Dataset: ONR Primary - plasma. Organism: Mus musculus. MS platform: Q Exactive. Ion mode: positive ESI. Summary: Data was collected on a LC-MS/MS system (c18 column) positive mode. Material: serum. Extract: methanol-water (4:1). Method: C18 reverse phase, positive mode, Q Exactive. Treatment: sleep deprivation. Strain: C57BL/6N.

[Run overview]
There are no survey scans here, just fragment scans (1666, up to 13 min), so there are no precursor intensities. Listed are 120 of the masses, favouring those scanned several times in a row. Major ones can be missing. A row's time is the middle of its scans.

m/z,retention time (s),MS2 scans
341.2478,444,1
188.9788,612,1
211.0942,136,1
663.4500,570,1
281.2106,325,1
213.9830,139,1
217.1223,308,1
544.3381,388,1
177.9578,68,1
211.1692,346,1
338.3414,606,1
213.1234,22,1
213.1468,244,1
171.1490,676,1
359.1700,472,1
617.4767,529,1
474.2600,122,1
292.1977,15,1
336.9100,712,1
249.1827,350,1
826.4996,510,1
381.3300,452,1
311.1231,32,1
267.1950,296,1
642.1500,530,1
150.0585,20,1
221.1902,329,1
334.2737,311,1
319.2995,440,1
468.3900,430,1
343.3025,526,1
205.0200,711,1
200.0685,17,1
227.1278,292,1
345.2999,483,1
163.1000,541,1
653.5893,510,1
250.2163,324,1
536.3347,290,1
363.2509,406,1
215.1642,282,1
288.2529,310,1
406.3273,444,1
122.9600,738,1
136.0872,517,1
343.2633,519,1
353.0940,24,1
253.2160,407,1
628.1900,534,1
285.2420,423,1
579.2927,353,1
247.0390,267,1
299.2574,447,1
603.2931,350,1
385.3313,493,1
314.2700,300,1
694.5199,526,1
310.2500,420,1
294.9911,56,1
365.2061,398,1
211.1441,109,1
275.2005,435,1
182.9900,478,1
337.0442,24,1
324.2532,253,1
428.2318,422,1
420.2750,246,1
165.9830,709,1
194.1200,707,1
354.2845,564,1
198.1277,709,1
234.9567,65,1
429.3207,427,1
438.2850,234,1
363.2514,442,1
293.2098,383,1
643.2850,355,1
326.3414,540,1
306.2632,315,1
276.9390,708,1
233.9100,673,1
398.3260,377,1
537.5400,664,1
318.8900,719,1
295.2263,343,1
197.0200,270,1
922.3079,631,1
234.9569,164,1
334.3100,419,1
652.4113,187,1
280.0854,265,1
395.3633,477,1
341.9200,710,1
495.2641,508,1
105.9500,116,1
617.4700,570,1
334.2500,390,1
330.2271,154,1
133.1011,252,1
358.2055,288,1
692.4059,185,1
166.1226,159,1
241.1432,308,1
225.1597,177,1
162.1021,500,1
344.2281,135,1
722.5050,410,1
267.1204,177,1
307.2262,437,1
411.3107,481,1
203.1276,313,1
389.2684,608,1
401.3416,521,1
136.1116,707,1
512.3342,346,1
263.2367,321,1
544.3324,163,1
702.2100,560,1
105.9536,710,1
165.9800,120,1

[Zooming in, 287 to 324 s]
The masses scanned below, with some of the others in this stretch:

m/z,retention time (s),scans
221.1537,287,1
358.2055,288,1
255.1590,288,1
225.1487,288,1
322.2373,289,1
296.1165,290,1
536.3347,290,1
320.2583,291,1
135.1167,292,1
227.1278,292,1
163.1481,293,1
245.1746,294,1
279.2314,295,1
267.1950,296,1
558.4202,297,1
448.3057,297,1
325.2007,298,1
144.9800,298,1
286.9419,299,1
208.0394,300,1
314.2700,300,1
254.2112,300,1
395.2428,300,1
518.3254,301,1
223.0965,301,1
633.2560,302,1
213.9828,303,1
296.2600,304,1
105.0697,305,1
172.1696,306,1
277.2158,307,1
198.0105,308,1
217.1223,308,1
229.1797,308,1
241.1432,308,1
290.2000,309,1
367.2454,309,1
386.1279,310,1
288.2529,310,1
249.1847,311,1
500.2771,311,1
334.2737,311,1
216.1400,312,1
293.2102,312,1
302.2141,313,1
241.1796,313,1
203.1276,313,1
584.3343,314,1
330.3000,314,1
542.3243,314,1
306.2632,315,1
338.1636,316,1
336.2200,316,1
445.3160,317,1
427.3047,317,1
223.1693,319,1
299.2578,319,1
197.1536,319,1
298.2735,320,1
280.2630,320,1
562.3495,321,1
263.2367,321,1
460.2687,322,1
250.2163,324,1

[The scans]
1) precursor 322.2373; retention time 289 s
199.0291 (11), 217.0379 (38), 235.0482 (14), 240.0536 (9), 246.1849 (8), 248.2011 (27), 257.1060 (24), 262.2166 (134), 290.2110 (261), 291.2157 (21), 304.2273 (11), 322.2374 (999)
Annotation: Likely formula C19H31NO3 ([M+H]+, ion C19H32NO3+).
Fragment ions: 248.2011 C16H26NO+ (C3H6O2 lost); 262.2166 C17H28NO+ (C2H4O2 lost); 290.2110 C18H28NO2+ (CH4O lost); 304.2273 C19H30NO2+ (H2O lost); 322.2374 C19H32NO3+ precursor
Chance of each structure for C19H31NO3 [M+H]+: 26% methyl 12-(5-hydroxy-6-methyl-2-pyridinyl)dodecanoate, COC(=O)CCCCCCCCCCCc1ccc(O)c(C)n1; 74% something else

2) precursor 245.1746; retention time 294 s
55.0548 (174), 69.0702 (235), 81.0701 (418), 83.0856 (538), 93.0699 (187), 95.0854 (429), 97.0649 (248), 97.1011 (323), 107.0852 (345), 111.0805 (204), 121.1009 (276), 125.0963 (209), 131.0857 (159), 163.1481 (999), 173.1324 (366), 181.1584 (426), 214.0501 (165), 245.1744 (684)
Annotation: C13H24O4, seen as [M+H]+. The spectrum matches Brassylic acid, O=C(O)CCCCCCCCCCCC(=O)O (MSI level 2). Lipid shorthand: FA 13:1;O2. Chain, branch and double-bond positions are not determined.
Fragment ions: 55.0548 C4H7+; 69.0702 C5H9+; 81.0701 C6H9+; 83.0856 C6H11+; 93.0699 C7H9+; 95.0854 C7H11+; 97.0649 C6H9O+; 97.1011 C7H13+; 107.0852 C8H11+; 111.0805 C7H11O+; 121.1009 C9H13+; 125.0963 C8H13O+; 131.0857 C10H11+; 163.1481 C12H19+; 173.1324 C13H17+; 181.1584 C12H21O+ (CH2O2 + H2O lost); 245.1744 C13H25O4+ precursor

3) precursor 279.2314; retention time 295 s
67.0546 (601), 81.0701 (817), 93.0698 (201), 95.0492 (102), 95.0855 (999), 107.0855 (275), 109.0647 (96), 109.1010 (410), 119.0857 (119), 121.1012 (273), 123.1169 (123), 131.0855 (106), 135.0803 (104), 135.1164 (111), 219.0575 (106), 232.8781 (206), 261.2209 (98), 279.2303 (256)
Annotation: Ion formula C18H31O2+; adduct and structure open.
Fragment ions: 67.0546 C5H7+; 81.0701 C6H9+; 93.0698 C7H9+; 95.0492 C6H7O+; 95.0855 C7H11+; 107.0855 C8H11+; 109.0647 C7H9O+; 109.1010 C8H13+; 119.0857 C9H11+; 121.1012 C9H13+; 123.1169 C9H15+; 131.0855 C10H11+; 135.0803 C9H11O+; 135.1164 C10H15+; 261.2209 C18H29O+ (H2O lost); 279.2303 C18H31O2+ precursor

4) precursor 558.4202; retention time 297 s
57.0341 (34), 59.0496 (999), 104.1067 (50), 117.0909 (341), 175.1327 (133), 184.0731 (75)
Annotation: PPG (9), CC(O)COC(C)COC(C)COC(C)COC(C)COC(C)COC(C)COC(C)COC(C)CO; C27H56O10, [M+NH4]+. No standard was run. Likely class: Organooxygen compounds.
Fragment ions: 59.0496 C3H7O+; 117.0909 C6H13O2+; 175.1327 C9H19O3+
Chance of each structure for C27H56O10 [M+NH4]+: 97% PPG (9), CC(O)COC(C)COC(C)COC(C)COC(C)COC(C)COC(C)COC(C)COC(C)CO; 3% something else

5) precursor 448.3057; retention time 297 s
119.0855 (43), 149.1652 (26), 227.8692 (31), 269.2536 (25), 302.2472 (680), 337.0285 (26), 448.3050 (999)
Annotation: Ion formula probably C26H42NO5+. A better scan would help confirm this.
Fragment ions: 119.0855 C9H11+; 302.2472 C20H32NO+; 448.3050 C26H42NO5+ precursor

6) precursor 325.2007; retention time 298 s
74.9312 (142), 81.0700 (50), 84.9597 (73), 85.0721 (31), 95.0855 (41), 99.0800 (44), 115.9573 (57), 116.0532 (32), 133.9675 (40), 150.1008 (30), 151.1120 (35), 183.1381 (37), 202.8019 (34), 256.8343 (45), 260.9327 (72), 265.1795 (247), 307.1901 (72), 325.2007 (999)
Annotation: Ion formula probably C18H29O5+. A better scan would help confirm this.

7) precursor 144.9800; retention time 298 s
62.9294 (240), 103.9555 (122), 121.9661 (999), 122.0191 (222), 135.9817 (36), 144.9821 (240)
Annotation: Reads as inorganic or metal-containing ion.

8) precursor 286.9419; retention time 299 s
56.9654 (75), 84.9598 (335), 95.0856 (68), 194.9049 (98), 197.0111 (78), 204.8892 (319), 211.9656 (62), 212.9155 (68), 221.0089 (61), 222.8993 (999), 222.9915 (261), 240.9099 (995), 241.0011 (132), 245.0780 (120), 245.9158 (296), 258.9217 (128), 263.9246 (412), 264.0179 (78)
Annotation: Reads as inorganic or metal-containing ion.

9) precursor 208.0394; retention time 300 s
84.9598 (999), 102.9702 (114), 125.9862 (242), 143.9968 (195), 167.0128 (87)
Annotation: Probably not a sample metabolite as such: calcium adduct ion, CaC7H10N3O2+.

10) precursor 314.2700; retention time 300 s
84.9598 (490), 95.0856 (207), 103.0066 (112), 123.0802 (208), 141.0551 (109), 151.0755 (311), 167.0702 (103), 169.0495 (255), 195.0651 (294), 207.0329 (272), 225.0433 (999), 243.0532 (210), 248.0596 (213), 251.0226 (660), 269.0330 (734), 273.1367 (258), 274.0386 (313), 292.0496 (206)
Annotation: Ion formula probably C18H36NO3+. A better scan would help confirm this. Some main peaks are unassigned, so the spectrum may be mixed.

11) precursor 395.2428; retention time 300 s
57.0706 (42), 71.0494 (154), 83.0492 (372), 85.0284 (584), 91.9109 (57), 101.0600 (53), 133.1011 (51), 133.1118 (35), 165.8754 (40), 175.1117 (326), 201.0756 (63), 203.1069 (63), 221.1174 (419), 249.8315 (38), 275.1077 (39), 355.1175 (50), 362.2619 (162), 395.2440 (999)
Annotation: Ion formula probably C22H35O6+. This ion alone may not settle the call.
Fragment ions: 57.0706 C4H9+; 71.0494 C4H7O+; 83.0492 C5H7O+; 85.0284 C4H5O2+; 101.0600 C5H9O2+; 133.1011 C10H13+; 175.1117 C12H15O+; 201.0756 C9H13O5+; 203.1069 C13H15O2+; 221.1174 C13H17O3+; 395.2440 C22H35O6+ precursor

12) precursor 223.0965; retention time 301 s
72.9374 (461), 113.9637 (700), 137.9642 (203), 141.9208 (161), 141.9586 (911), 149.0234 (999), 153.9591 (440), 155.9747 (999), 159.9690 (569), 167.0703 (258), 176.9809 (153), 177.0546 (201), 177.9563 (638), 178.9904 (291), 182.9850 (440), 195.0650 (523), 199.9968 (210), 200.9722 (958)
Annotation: Likely formula C12H14O4 ([M+H]+, ion C12H15O4+). Some main peaks are unassigned, so the spectrum may be mixed.

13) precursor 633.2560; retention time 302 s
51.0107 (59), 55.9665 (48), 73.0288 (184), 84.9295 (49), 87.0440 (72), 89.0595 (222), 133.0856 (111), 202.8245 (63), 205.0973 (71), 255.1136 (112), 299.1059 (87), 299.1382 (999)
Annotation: Fragments with one fitting formula: 89.0595 C4H9O2+, 87.0440 C4H7O2+, 73.0288 C3H5O2+. Commonly read as 89.0595 (polyethylene glycol unit), though other structures fit.

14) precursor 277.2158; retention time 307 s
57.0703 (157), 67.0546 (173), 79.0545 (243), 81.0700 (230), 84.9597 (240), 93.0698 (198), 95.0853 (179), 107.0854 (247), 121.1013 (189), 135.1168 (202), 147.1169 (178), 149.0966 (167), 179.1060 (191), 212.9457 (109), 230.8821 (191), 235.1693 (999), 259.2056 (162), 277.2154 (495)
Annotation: Ion formula C18H29O2+; adduct and structure open.
Fragment ions: 57.0703 C4H9+; 67.0546 C5H7+; 79.0545 C6H7+; 81.0700 C6H9+; 93.0698 C7H9+; 95.0853 C7H11+; 107.0854 C8H11+; 121.1013 C9H13+; 135.1168 C10H15+; 147.1169 C11H15+; 149.0966 C10H13O+; 179.1060 C11H15O2+ (C7H14 lost); 235.1693 C15H23O2+ (C3H6 lost); 259.2056 C18H27O+ (H2O lost); 277.2154 C18H29O2+ precursor

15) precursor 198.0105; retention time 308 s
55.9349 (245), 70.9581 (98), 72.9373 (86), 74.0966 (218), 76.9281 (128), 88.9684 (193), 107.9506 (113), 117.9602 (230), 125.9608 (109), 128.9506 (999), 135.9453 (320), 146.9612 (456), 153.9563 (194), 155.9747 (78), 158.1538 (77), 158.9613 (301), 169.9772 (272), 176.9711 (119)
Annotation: Reads as inorganic or metal-containing ion.

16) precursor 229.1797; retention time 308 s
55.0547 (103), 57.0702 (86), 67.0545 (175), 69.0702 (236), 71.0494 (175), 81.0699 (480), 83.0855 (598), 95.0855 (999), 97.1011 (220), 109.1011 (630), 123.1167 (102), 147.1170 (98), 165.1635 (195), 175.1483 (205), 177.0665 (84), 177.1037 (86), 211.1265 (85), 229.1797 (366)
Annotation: Likely formula C13H24O3 ([M+H]+, ion C13H25O3+).
Fragment ions: 55.0547 C4H7+; 57.0702 C4H9+; 67.0545 C5H7+; 69.0702 C5H9+; 71.0494 C4H7O+; 81.0699 C6H9+; 83.0855 C6H11+; 95.0855 C7H11+; 97.1011 C7H13+; 109.1011 C8H13+; 123.1167 C9H15+; 147.1170 C11H15+; 165.1635 C12H21+ (CH2O2 + H2O lost); 175.1483 C13H19+ (3 H2O lost); 229.1797 C13H25O3+ precursor
Chance of each structure for C13H24O3 [M+H]+: 15% 12-keto tridecanoic acid, CC(=O)CCCCCCCCCCC(=O)O; 85% something else

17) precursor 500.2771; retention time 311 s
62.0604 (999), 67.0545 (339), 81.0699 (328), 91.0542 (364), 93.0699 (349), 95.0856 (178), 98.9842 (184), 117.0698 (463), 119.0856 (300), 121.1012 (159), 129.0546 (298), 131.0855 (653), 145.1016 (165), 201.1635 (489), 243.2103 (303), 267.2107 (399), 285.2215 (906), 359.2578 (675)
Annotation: LPE 20:5, C25H42NO7P, [M+H]+; lysophosphatidylethanolamine by its class-specific fragments.
Fragment ions: 62.0604 C2H8NO+; 67.0545 C5H7+; 81.0699 C6H9+; 91.0542 C7H7+; 93.0699 C7H9+; 95.0856 C7H11+; 98.9842 H4O4P+; 117.0698 C9H9+; 119.0856 C9H11+; 121.1012 C9H13+; 129.0546 C6H9O3+; 131.0855 C10H11+; 145.1016 C11H13+; 201.1635 C15H21+; 243.2103 C18H27+; 267.2107 C20H27+; 285.2215 C20H29O+; 359.2578 C23H35O3+

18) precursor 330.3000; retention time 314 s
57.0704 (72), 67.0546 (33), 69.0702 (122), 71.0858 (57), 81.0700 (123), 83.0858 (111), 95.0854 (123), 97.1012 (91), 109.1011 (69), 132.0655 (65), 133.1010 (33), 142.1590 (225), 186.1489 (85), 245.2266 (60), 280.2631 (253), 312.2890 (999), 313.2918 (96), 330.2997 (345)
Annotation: Likely formula C19H39NO3 ([M+H]+, ion C19H40NO3+).
Fragment ions: 57.0704 C4H9+; 69.0702 C5H9+; 71.0858 C5H11+; 81.0700 C6H9+; 83.0858 C6H11+; 95.0854 C7H11+; 97.1012 C7H13+; 109.1011 C8H13+; 132.0655 C5H10NO3+; 142.1590 C9H20N+; 186.1489 C10H20NO2+; 245.2266 C18H29+; 280.2631 C18H34NO+; 312.2890 C19H38NO2+ (H2O lost); 330.2997 C19H40NO3+ precursor
Chance of each structure for C19H39NO3 [M+H]+: 6% CCCCCCCCC(N)C(O)CCCCCCCC(=O)OC (in silico); 6% methyl 9-amino-10-hydroxyoctadecanoate, CCCCCCCCC(O)C(N)CCCCCCCC(=O)OC; 88% something else

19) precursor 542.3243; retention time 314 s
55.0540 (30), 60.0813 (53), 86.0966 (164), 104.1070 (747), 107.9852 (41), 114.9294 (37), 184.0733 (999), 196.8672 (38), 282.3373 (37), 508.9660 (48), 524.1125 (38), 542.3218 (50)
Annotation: Fragments are those of a lysophosphatidylcholine. Mass fits LPC 20:5, C28H48NO7P, as [M+H]+.
Fragment ions: 60.0813 C3H10N+; 86.0966 C5H12N+; 104.1070 C5H14NO+; 107.9852 CH3NO3P+; 184.0733 C5H15NO4P+; 542.3218 C28H49NO7P+ precursor

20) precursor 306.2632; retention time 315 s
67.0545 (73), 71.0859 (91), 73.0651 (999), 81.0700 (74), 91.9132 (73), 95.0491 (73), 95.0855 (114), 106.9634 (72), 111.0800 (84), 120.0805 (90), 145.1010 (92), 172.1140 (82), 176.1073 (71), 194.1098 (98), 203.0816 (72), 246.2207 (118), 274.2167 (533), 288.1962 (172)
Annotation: Ion formula probably C16H36NO4+. This ion alone may not settle the call.
Fragment ions: 67.0545 C5H7+; 71.0859 C5H11+; 73.0651 C4H9O+; 81.0700 C6H9+; 95.0491 C6H7O+; 95.0855 C7H11+; 111.0800 C7H11O+; 120.0805 C8H10N+; 145.1010 C11H13+

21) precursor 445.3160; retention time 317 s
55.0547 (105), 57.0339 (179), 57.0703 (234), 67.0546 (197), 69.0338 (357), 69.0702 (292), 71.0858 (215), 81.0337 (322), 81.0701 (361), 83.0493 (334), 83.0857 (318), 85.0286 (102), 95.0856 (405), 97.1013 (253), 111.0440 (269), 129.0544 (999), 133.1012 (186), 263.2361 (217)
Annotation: Ion formula C24H45O7+; adduct and structure open.
Fragment ions: 55.0547 C4H7+; 57.0339 C3H5O+; 57.0703 C4H9+; 67.0546 C5H7+; 69.0338 C4H5O+; 69.0702 C5H9+; 71.0858 C5H11+; 81.0337 C5H5O+; 81.0701 C6H9+; 83.0493 C5H7O+; 83.0857 C6H11+; 85.0286 C4H5O2+; 95.0856 C7H11+; 97.1013 C7H13+; 111.0440 C6H7O2+; 129.0544 C6H9O3+; 133.1012 C10H13+; 263.2361 C18H31O+

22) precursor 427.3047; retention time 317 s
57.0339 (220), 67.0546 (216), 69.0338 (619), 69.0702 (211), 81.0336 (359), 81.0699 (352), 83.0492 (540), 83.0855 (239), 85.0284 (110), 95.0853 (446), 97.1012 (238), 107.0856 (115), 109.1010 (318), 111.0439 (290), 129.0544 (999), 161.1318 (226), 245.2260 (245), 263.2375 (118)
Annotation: Ion formula C24H43O6+; adduct and structure open.
Fragment ions: 57.0339 C3H5O+; 67.0546 C5H7+; 69.0338 C4H5O+; 69.0702 C5H9+; 81.0336 C5H5O+; 81.0699 C6H9+; 83.0492 C5H7O+; 83.0855 C6H11+; 85.0284 C4H5O2+; 95.0853 C7H11+; 97.1012 C7H13+; 107.0856 C8H11+; 109.1010 C8H13+; 111.0439 C6H7O2+; 129.0544 C6H9O3+; 161.1318 C12H17+; 245.2260 C18H29+; 263.2375 C18H31O+
Chance of each structure: 9% CCCCCC=CCC=CCCCCCCCC(=O)OC(CO)C1OCC(O)C1O as [M+H]+; 4% CCCCCCC(O)CC=CCCCCCCCC(=O)OC(CO)C1OCC(O)C1O as [M+H-H2O]+; 87% something else

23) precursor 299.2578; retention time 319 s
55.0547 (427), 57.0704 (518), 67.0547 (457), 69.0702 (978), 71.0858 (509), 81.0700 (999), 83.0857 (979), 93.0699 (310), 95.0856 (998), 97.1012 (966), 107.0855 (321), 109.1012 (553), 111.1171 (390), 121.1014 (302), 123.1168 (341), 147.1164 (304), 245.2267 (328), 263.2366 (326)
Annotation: Ion formula C18H35O3+; adduct and structure open.
Fragment ions: 55.0547 C4H7+; 57.0704 C4H9+; 67.0547 C5H7+; 69.0702 C5H9+; 71.0858 C5H11+; 81.0700 C6H9+; 83.0857 C6H11+; 93.0699 C7H9+; 95.0856 C7H11+; 97.1012 C7H13+; 107.0855 C8H11+; 109.1012 C8H13+; 111.1171 C8H15+; 121.1014 C9H13+; 123.1168 C9H15+; 147.1164 C11H15+; 245.2267 C18H29+ (3 H2O lost); 263.2366 C18H31O+ (2 H2O lost)

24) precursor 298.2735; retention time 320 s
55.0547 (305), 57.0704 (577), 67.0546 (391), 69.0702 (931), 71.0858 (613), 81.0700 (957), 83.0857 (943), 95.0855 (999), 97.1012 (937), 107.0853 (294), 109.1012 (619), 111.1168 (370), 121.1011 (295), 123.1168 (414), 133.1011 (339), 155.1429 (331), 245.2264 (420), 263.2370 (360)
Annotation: Ion formula C18H36NO2+; adduct and structure open.
Fragment ions: 55.0547 C4H7+; 57.0704 C4H9+; 67.0546 C5H7+; 69.0702 C5H9+; 71.0858 C5H11+; 81.0700 C6H9+; 83.0857 C6H11+; 95.0855 C7H11+; 97.1012 C7H13+; 107.0853 C8H11+; 109.1012 C8H13+; 111.1168 C8H15+; 121.1011 C9H13+; 123.1168 C9H15+; 133.1011 C10H13+; 155.1429 C10H19O+; 245.2264 C18H29+ (2 H2O + NH3 lost); 263.2370 C18H31O+ (H2O + NH3 lost)

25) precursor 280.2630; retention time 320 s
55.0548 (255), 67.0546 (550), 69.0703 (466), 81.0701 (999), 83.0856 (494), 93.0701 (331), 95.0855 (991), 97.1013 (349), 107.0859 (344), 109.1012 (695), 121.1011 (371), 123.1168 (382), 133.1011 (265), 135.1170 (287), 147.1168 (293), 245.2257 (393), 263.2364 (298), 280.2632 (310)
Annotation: Ion formula C18H34NO+; adduct and structure open.
Fragment ions: 55.0548 C4H7+; 67.0546 C5H7+; 69.0703 C5H9+; 81.0701 C6H9+; 83.0856 C6H11+; 93.0701 C7H9+; 95.0855 C7H11+; 97.1013 C7H13+; 107.0859 C8H11+; 109.1012 C8H13+; 121.1011 C9H13+; 123.1168 C9H15+; 133.1011 C10H13+; 135.1170 C10H15+; 147.1168 C11H15+; 245.2257 C18H29+ (H2O + NH3 lost); 263.2364 C18H31O+ (NH3 lost); 280.2632 C18H34NO+ precursor

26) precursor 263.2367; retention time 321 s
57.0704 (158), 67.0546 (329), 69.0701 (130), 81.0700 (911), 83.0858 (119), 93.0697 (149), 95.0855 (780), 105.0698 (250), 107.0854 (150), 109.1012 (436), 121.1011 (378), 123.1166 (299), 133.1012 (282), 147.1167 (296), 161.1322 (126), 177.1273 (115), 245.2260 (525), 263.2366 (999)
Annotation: Ion formula C18H31O+; adduct and structure open. Likely class: Fatty Acyls.
Fragment ions: 57.0704 C4H9+; 67.0546 C5H7+; 69.0701 C5H9+; 81.0700 C6H9+; 83.0858 C6H11+; 93.0697 C7H9+; 95.0855 C7H11+; 105.0698 C8H9+; 107.0854 C8H11+; 109.1012 C8H13+; 121.1011 C9H13+; 123.1166 C9H15+; 133.1012 C10H13+; 147.1167 C11H15+; 161.1322 C12H17+; 177.1273 C12H17O+ (C6H14 lost); 245.2260 C18H29+ (H2O lost); 263.2366 C18H31O+ precursor

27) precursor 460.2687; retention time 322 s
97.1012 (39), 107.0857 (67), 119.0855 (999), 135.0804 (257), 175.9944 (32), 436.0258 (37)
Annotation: Fragments with one fitting formula: 135.0804 C9H11O+, 119.0855 C9H11+, 107.0857 C8H11+. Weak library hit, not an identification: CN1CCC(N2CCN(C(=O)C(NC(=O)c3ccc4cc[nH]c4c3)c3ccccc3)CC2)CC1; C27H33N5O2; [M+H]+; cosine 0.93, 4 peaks.

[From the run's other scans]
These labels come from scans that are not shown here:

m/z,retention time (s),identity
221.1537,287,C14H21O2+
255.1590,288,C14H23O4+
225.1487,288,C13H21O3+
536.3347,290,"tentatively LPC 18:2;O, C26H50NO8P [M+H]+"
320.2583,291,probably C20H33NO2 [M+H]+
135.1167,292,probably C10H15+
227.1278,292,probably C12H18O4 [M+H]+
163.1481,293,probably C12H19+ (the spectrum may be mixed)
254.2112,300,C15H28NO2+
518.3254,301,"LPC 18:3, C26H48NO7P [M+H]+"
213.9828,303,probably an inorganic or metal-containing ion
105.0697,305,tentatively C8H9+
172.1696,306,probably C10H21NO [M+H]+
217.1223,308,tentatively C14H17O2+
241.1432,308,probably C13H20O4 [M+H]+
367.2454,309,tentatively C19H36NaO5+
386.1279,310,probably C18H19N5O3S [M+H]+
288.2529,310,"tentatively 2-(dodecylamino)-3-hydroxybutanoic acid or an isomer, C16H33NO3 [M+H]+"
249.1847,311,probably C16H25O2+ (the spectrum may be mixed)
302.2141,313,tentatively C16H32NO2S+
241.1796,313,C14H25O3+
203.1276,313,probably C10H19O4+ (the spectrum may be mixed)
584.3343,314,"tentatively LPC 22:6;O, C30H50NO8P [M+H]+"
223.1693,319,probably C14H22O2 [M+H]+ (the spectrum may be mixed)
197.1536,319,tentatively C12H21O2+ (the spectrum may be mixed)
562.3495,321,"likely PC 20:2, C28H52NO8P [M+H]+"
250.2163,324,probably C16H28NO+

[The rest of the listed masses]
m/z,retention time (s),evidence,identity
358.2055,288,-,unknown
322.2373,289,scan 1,probably C19H31NO3 [M+H]+
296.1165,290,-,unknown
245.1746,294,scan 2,"putatively Brassylic acid or an isomer, C13H24O4 [M+H]+, usually a lab contaminant"
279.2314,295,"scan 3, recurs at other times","C18H31O2+ (perhaps background, or a peak's tail)"
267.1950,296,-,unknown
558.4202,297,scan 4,"PPG (9), C27H56O10 [M+NH4]+, usually a lab contaminant"
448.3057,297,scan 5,tentatively C26H42NO5+
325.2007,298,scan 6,tentatively C18H29O5+
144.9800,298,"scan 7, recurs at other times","probably an inorganic or metal-containing ion (perhaps background, or a peak's tail)"
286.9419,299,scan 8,probably an inorganic or metal-containing ion
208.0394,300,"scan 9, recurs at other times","probably a calcium adduct ion (perhaps background, or a peak's tail)"
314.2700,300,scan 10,tentatively C18H36NO3+ (the spectrum may be mixed)
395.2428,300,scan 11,tentatively C22H35O6+
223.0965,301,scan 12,probably C12H14O4 [M+H]+ (the spectrum may be mixed)
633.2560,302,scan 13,unknown
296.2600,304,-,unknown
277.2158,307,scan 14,C18H29O2+
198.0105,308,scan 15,probably an inorganic or metal-containing ion
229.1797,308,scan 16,probably C13H24O3 [M+H]+
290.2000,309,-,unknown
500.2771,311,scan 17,"LPE 20:5, C25H42NO7P [M+H]+"
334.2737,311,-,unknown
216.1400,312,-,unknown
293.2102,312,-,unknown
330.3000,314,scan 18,probably C19H39NO3 [M+H]+
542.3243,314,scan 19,"LPC 20:5, C28H48NO7P [M+H]+"
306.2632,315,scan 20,tentatively C16H36NO4+
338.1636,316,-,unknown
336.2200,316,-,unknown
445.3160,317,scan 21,C24H45O7+
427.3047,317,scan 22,C24H43O6+
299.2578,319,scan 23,C18H35O3+
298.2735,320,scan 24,C18H36NO2+
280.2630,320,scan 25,C18H34NO+
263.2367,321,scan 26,C18H31O+
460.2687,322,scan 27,unknown